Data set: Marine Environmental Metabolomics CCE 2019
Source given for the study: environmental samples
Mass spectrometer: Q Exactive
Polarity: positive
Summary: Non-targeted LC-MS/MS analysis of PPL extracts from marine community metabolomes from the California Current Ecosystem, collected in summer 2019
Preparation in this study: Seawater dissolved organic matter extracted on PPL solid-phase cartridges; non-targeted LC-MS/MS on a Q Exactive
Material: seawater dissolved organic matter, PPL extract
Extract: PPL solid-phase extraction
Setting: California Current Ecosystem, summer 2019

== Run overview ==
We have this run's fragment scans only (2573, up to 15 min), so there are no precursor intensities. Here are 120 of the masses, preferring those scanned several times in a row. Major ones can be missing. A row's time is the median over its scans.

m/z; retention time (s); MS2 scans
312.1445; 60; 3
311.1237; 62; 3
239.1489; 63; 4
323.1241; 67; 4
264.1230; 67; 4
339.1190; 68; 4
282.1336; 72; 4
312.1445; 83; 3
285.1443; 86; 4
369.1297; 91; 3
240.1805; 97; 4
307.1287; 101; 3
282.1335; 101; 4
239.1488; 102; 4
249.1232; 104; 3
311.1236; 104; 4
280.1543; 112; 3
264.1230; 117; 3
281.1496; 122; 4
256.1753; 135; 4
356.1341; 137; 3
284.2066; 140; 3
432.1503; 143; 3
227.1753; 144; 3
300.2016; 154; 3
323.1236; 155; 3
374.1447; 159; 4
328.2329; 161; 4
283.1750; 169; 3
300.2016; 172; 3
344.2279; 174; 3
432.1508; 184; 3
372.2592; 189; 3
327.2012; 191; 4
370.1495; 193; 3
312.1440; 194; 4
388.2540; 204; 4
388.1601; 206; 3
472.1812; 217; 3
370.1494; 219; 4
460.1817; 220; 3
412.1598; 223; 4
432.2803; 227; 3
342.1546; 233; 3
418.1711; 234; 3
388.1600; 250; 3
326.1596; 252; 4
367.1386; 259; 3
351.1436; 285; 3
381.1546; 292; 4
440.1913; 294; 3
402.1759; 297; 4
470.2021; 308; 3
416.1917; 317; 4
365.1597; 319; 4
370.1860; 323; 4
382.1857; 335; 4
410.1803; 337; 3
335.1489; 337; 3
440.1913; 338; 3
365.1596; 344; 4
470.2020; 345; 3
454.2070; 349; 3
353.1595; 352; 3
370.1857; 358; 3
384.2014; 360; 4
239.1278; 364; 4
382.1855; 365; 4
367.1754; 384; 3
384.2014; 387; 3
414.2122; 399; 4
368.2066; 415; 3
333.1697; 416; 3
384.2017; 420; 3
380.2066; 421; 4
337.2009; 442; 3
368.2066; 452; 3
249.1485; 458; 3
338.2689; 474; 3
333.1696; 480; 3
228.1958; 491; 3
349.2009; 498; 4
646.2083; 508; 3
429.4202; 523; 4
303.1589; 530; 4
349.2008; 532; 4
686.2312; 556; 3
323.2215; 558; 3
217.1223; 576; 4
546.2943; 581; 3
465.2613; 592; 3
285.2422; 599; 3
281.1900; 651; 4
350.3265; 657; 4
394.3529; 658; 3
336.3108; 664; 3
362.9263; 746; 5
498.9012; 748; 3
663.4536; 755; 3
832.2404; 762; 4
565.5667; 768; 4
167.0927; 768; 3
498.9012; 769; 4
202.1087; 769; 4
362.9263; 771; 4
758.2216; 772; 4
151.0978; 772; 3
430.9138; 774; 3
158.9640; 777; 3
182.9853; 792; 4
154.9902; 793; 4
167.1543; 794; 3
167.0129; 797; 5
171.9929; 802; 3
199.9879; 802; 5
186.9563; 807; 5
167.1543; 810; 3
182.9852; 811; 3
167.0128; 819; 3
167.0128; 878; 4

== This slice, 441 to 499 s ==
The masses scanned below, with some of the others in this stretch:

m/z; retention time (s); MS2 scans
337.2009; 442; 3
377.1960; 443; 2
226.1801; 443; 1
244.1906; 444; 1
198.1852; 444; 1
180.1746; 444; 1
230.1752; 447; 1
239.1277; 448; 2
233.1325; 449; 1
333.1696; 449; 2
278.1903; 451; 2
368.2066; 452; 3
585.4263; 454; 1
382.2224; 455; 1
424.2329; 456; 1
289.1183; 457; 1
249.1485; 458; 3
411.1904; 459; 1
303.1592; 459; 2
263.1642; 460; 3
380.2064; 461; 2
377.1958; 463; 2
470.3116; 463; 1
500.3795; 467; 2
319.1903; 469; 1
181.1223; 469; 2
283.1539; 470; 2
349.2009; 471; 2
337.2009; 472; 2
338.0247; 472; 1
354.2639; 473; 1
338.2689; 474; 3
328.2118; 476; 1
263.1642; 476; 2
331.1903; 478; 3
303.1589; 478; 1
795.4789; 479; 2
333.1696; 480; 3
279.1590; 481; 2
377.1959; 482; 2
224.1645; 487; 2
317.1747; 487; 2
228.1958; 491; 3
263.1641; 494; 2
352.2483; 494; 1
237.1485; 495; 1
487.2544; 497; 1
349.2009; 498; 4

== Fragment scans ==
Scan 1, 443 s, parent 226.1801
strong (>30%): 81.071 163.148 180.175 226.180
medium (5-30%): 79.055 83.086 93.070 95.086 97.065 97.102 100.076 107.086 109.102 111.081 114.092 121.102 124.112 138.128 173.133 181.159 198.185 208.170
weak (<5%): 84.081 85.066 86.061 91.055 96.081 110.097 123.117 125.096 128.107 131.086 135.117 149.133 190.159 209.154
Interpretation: Assigned ions: 180.175 C12H22N+, 163.148 C12H19+, 95.086 C7H11+, 81.071 C6H9+. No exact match. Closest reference: Brassylic acid, O=C(O)CCCCCCCCCCCC(=O)O ([M+H-H2O]+ 227.1642), shifted by -0.9840 (+HN -O). That gives C13H24NO2+. Most simply O replaced by NH (such as acid to amide), position undetermined. The formula is firmer than the structure.

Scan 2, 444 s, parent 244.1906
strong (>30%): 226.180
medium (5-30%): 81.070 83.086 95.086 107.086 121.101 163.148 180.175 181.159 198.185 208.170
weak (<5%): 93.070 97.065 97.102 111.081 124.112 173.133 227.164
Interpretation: Ion C13H26NO3+, likely [M+H]+ of C13H25NO3; structure open. Confidence 0.99. Class: Fatty Acyls.
Ranked candidates for C13H25NO3 [M+H]+: 13-amino-13-oxotridecanoic acid, NC(=O)CCCCCCCCCCCC(=O)O (in silico) (0.21); other (0.79)

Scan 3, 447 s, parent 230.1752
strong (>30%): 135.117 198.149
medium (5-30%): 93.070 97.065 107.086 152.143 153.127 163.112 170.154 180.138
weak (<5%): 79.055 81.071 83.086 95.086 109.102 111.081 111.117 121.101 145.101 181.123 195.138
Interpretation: Fragment formulas: 198.149 C11H20NO2+, 180.138 C11H18NO+, 153.127 C10H17O+, 152.143 C10H18N+, 135.117 C10H15+, 107.086 C8H11+. Ion C12H24NO3+, likely [M+H]+ of C12H23NO3; structure open. Confidence 1.00. Class: Fatty Acyls.

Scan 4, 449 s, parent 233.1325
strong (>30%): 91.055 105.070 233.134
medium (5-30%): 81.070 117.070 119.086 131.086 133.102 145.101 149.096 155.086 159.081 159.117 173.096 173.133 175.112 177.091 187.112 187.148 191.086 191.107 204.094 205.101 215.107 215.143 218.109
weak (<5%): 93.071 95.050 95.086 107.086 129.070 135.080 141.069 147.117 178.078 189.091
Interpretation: Fragments: 191.086 C15H11+, 117.070 C9H9+, 105.070 C8H9+, 91.055 C7H7+. Ion formula probably C18H17+. Confidence 0.82.

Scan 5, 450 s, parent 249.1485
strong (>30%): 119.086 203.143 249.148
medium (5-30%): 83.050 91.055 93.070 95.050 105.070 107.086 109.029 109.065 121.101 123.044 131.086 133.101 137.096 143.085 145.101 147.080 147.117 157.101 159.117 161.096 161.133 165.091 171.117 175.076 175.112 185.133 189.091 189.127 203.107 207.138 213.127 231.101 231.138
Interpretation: Fragments: 203.143 C14H19O+, 119.086 C9H11+. Ion C15H21O3+, likely [M+H]+ of C15H20O3; structure open. Confidence 0.80. Class: Prenol lipids.

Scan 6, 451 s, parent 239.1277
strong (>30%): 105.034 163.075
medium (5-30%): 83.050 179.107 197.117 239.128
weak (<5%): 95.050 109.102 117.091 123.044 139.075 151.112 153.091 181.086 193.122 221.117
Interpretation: Assigned ions: 197.117 C11H17O3+, 163.075 C10H11O2+, 105.034 C7H5O+. Ion C13H19O4+, likely [M+H]+ of C13H18O4; structure open. Confidence 0.94. Class: Benzene and substituted derivatives.

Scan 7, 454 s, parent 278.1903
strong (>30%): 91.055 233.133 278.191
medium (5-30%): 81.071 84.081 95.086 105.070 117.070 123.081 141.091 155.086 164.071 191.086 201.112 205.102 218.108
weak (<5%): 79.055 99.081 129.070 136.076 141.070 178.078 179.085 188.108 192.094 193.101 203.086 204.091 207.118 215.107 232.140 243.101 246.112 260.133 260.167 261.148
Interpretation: Assigned product ions: 233.133 C18H17+, 191.086 C15H11+, 117.070 C9H9+, 105.070 C8H9+, 95.086 C7H11+, 91.055 C7H7+. Composition C20H24N+; not identified further. Confidence 1.00. Class: Dibenzocycloheptenes.

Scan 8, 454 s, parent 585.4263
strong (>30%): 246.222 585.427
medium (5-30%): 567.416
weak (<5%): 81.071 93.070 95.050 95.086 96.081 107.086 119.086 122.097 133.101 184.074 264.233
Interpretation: Composition C35H57N2O5+; not identified further. Confidence 0.99.

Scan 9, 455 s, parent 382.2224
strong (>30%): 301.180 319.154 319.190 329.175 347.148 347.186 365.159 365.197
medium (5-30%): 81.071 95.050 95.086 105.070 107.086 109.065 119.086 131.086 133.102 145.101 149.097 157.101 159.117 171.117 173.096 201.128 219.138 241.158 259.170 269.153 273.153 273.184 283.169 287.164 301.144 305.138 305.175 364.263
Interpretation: Fragment formulas: 365.197 C20H29O6+, 347.186 C20H27O5+, 329.175 C20H25O4+, 319.190 C19H27O4+, 301.180 C19H25O3+, 107.086 C8H11+. Ion C20H32NO6+, likely [M+NH4]+ of C20H28O6; structure open. Confidence 0.94.

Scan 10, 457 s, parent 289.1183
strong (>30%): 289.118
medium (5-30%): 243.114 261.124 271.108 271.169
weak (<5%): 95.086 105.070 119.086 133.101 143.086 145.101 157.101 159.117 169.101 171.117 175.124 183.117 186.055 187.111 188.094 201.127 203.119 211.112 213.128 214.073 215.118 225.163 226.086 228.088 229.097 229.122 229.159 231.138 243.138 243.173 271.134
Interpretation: Assigned ions: 271.108 C15H15N2O3+, 261.124 C14H17N2O3+, 243.114 C14H15N2O2+. Ion C15H17N2O4+, likely [M+H]+ of C15H16N2O4; structure open. Confidence 0.96.

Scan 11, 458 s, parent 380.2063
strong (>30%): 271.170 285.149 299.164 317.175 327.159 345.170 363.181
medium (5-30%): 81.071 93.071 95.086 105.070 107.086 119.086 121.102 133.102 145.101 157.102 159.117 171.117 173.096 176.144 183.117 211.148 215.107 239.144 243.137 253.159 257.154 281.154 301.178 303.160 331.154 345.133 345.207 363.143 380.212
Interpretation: Fragment formulas: 363.181 C20H27O6+, 345.170 C20H25O5+, 327.159 C20H23O4+, 317.175 C19H25O4+, 285.149 C18H21O3+, 271.170 C18H23O2+. Ion C20H30NO6+, likely [M+NH4]+ of C20H26O6; structure open. Confidence 0.97.

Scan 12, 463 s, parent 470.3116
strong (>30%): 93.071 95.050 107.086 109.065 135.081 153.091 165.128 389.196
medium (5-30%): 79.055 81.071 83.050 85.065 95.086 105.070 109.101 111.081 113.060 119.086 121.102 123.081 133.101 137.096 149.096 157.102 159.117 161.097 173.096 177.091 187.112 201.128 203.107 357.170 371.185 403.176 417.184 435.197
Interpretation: Peaks explained: 135.081 C9H11O+, 95.050 C6H7O+, 93.071 C7H9+. Ion formula probably C25H44NO7+. Confidence 0.63.

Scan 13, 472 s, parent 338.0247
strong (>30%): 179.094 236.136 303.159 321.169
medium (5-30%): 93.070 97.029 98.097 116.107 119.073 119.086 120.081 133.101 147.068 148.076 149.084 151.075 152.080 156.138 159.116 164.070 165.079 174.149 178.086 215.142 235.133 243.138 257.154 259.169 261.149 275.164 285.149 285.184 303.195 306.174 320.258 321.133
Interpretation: Low-mass fragments fit 120.081 C8H10N+, 119.086 C9H11+, 116.107 C6H14NO+, 98.097 C6H12N+, 97.029 C5H5O2+.

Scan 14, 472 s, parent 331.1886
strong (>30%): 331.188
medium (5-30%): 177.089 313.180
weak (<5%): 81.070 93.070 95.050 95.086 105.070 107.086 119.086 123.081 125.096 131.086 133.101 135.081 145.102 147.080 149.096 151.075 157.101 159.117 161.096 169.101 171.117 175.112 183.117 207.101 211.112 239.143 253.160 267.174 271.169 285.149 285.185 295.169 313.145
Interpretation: Mass differences fit H2O to 313.180, 2 H2O to 295.169, CH2O2 to 285.185, C2H4O2 to 271.169. Low-mass fragments fit 171.117 C13H15+, 119.086 C9H11+, 107.086 C8H11+, 105.070 C8H9+, 93.070 C7H9+.

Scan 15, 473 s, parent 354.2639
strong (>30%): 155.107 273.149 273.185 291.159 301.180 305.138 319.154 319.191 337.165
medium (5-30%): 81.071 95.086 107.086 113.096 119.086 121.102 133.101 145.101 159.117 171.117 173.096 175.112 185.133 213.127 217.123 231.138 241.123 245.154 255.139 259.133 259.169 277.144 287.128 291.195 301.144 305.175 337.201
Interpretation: Fragments: 273.185 C18H25O2+, 171.117 C13H15+, 159.117 C12H15+, 155.107 C9H15O2+, 107.086 C8H11+, 95.086 C7H11+. Ion C20H36NO4+, likely [M+NH4]+ of C20H32O4; structure open. Some main peaks are unassigned, so the spectrum may be mixed.

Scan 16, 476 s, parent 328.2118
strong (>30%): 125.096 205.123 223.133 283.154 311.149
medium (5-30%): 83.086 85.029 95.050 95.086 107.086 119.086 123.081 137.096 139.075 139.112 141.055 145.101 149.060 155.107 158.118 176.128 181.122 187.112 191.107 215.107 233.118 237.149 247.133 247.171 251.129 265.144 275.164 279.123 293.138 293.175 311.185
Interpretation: Mass differences fit H2O + NH3 to 293.175, C2H7N to 283.154. Assigned product ions: 283.154 C15H23O5+, 223.133 C13H19O3+, 125.096 C8H13O+. Ion C17H30NO5+, likely [M+NH4]+ of C17H26O5; structure open. Confidence 0.82.

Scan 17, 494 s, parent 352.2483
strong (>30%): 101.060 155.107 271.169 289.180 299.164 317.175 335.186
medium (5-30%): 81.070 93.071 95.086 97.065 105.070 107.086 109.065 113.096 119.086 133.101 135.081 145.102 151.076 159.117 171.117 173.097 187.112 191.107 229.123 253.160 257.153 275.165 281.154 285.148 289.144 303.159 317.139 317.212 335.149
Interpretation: Mass differences fit H2O + NH3 to 317.212. Peaks explained: 271.169 C18H23O2+, 155.107 C9H15O2+. Ion C20H34NO4+, likely [M+NH4]+ of C20H30O4; structure open. Confidence 0.94.

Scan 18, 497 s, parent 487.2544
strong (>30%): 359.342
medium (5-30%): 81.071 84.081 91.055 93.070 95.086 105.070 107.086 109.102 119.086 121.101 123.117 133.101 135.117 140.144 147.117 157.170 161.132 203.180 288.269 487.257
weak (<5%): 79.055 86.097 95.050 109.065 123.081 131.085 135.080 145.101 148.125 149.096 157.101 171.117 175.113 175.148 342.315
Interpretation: Low-mass fragments fit 147.117 C11H15+, 140.144 C9H18N+, 107.086 C8H11+, 95.086 C7H11+, 81.071 C6H9+.

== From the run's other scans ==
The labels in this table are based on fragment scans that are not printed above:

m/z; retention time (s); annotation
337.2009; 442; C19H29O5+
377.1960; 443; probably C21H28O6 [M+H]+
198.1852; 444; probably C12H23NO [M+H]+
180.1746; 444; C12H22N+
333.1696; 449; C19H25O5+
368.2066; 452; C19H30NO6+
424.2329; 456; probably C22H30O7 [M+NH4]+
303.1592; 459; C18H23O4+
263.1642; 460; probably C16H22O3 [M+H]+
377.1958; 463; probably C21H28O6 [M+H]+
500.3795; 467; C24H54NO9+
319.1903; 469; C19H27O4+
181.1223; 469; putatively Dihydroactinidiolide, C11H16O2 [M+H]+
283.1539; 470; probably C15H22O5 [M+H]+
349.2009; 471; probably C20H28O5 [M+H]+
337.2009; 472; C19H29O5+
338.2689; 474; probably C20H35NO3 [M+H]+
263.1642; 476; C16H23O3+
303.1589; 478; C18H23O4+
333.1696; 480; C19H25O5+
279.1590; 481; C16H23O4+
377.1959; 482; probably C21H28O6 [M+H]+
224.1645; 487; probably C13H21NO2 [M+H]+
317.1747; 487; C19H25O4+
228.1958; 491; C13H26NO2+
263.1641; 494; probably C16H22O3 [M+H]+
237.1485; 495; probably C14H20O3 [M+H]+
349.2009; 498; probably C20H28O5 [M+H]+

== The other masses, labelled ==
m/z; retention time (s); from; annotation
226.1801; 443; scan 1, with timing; probably [M+H-H2O]+ of the molecule that gives 244.1906 (C13H25NO3)
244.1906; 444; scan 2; probably C13H25NO3 [M+H]+
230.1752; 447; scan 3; probably C12H23NO3 [M+H]+
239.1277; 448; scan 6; probably C13H18O4 [M+H]+
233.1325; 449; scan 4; tentatively C18H17+
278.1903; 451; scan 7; C20H24N+
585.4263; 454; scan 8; C35H57N2O5+
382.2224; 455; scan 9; probably C20H28O6 [M+NH4]+
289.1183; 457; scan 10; probably C15H16N2O4 [M+H]+
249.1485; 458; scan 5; probably C15H20O3 [M+H]+
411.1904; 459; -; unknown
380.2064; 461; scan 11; probably C20H26O6 [M+NH4]+
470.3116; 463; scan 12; tentatively C25H44NO7+
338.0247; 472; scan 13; unknown
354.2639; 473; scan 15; probably C20H32O4 [M+NH4]+ (the spectrum may be mixed)
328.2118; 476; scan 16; probably C17H26O5 [M+NH4]+
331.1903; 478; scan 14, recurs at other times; unknown (perhaps background, or a peak's tail)
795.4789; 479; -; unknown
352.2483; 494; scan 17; probably C20H30O4 [M+NH4]+
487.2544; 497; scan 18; unknown

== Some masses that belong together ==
- At 444 s, 2 masses probably come from one molecule, C13H25NO3: 244.1906 [M+H]+ and 226.1801 [M+H-H2O]+.